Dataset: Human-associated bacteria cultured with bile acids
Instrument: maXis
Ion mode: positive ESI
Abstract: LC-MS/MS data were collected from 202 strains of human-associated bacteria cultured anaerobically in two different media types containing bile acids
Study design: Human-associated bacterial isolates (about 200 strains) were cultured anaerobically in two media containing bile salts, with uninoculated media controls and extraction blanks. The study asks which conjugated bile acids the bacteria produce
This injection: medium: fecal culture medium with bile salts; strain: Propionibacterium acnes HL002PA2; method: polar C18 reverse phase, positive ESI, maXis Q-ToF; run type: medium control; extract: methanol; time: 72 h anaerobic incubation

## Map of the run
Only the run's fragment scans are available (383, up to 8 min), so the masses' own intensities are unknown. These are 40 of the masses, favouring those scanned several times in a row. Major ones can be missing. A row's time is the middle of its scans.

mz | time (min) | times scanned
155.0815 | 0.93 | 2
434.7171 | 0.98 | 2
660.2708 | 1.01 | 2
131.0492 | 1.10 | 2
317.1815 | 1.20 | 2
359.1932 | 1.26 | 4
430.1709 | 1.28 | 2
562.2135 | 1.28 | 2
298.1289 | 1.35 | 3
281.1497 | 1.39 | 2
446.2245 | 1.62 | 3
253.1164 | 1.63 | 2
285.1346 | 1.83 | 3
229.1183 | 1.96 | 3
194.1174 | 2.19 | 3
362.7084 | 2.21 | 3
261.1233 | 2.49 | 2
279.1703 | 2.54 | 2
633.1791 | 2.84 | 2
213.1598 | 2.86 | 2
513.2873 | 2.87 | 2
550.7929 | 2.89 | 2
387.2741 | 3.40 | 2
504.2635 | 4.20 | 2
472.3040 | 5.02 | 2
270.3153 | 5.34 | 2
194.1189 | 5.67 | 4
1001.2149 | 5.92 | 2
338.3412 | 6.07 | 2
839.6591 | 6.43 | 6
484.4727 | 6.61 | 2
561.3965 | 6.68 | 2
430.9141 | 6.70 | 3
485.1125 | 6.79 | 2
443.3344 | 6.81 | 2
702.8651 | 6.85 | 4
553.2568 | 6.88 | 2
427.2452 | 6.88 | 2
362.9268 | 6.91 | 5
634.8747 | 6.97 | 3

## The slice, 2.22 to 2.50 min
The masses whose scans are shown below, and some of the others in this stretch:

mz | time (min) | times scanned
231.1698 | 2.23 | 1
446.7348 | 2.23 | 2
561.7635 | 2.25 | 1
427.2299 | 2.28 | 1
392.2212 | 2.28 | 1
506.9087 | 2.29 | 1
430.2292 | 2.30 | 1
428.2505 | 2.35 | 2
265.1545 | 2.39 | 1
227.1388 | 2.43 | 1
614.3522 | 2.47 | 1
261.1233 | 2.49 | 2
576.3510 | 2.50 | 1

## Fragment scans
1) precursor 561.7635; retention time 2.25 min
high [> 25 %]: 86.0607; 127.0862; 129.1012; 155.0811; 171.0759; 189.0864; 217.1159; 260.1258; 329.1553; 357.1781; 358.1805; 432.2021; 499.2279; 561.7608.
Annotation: Low-mass fragments fit 171.0759 C7H11N2O3+, 86.0607 C4H8NO+. No formula scored well. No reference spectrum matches.

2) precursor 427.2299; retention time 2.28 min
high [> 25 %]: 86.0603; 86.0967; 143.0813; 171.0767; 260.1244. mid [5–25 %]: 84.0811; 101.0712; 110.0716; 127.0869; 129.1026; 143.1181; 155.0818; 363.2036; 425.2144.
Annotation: Low-mass fragments fit 143.1181 C7H15N2O+, 143.0813 C6H11N2O2+, 129.1026 C6H13N2O+, 127.0869 C6H11N2O+, 101.0712 C4H9N2O+, 86.0967 C5H12N+, 86.0603 C4H8NO+, 84.0811 C5H10N+. Possible markers: 86.0967 (leucine or isoleucine immonium). Ranked ion formulas (unconfirmed): C18H31N6O6+ 0.10. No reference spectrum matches.

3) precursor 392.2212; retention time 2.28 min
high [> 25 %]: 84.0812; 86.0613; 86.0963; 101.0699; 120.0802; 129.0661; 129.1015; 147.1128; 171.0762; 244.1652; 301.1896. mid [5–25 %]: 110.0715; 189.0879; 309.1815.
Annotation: Low-mass fragments fit 171.0762 C7H11N2O3+, 147.1128 C6H15N2O2+, 120.0802 C8H10N+, 86.0963 C5H12N+, 84.0812 C5H10N+. Possible markers: 120.0802 (phenylalanine immonium), 86.0963 (leucine or isoleucine immonium), 84.0812 (lysine or pipecolate immonium). Ranked ion formulas (unconfirmed): C17H34N3O5S+ 0.09. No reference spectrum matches.

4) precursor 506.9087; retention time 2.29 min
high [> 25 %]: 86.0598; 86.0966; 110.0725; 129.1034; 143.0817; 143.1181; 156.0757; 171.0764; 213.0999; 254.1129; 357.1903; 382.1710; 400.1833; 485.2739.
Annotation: Low-mass fragments fit 171.0764 C7H11N2O3+, 143.1181 C7H15N2O+, 86.0966 C5H12N+, 86.0598 C4H8NO+. Possible markers: 86.0966 (leucine or isoleucine immonium). No formula scored well. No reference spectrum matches.

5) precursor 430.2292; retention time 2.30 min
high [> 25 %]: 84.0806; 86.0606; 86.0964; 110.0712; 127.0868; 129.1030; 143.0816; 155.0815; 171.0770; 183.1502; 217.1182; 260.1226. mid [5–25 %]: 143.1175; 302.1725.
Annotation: Best ion formula, uncertain: C18H32N5O7+.
Annotated peaks: 260.1226 C10H18N3O5+ | 217.1182 C9H17N2O4+ | 183.1502 C10H19N2O+ | 171.0770 C7H11N2O3+ | 155.0815 C7H11N2O2+ | 143.1175 C7H15N2O+ | 143.0816 C6H11N2O2+ | 129.1030 C6H13N2O+ | 127.0868 C6H11N2O+ | 110.0712 C5H8N3+ | 86.0964 C5H12N+ | 86.0606 C4H8NO+ | 84.0806 C5H10N+

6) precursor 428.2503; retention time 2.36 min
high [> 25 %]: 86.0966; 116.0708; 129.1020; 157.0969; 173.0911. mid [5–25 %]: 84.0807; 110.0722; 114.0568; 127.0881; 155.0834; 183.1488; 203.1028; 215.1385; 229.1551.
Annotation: Likely formula C19H33N5O6 ([M+H]+, ion C19H34N5O6+).
Annotated peaks: 229.1551 C11H21N2O3+ | 215.1385 C10H19N2O3+ | 203.1028 C8H15N2O4+ | 183.1488 C10H19N2O+ | 157.0969 C7H13N2O2+ | 129.1020 C6H13N2O+ | 116.0708 C5H10NO2+ | 86.0966 C5H12N+ | 84.0807 C5H10N+
Structure candidates for C19H33N5O6 [M+H]+, most likely first: CC(C)C(NC(=O)CN)C(=O)NC(C(=O)NCC(=O)N1CCCC1C(=O)O)C(C)C (in silico), p=10% | none of these, p=90%

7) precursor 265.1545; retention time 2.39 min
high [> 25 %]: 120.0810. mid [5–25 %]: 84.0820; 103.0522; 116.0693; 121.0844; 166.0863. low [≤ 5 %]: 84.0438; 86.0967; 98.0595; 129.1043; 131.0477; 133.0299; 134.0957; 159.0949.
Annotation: Likely formula C14H20N2O3 ([M+H]+, ion C14H21N2O3+). A better scan would help confirm this.
Annotated peaks: 166.0863 C9H12NO2+ loss of C5H9NO | 134.0957 C9H12N+ | 120.0810 C8H10N+ | 84.0438 C4H6NO+

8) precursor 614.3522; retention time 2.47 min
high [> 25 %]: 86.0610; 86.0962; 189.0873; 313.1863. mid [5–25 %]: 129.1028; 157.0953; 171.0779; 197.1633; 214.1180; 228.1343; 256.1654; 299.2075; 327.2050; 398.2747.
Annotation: Likely formula C27H47N7O9 ([M+H]+, ion C27H48N7O9+).
Annotated peaks: 299.2075 C14H27N4O3+ | 256.1654 C12H22N3O3+ | 228.1343 C10H18N3O3+ | 214.1180 C9H16N3O3+ | 129.1028 C6H13N2O+ | 86.0962 C5H12N+ | 86.0610 C4H8NO+

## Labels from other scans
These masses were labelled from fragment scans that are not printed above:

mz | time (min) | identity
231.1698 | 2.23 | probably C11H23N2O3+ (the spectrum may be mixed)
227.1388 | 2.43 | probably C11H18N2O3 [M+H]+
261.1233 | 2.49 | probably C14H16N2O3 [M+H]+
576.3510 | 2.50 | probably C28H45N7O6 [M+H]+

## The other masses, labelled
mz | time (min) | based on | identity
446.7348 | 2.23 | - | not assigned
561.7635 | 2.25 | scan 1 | not assigned
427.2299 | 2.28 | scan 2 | not assigned
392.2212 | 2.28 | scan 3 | not assigned
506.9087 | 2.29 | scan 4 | not assigned
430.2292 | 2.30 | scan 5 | tentatively C18H32N5O7+
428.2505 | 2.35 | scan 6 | probably C19H33N5O6 [M+H]+
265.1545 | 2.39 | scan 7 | probably C14H20N2O3 [M+H]+
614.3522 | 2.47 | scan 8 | probably C27H47N7O9 [M+H]+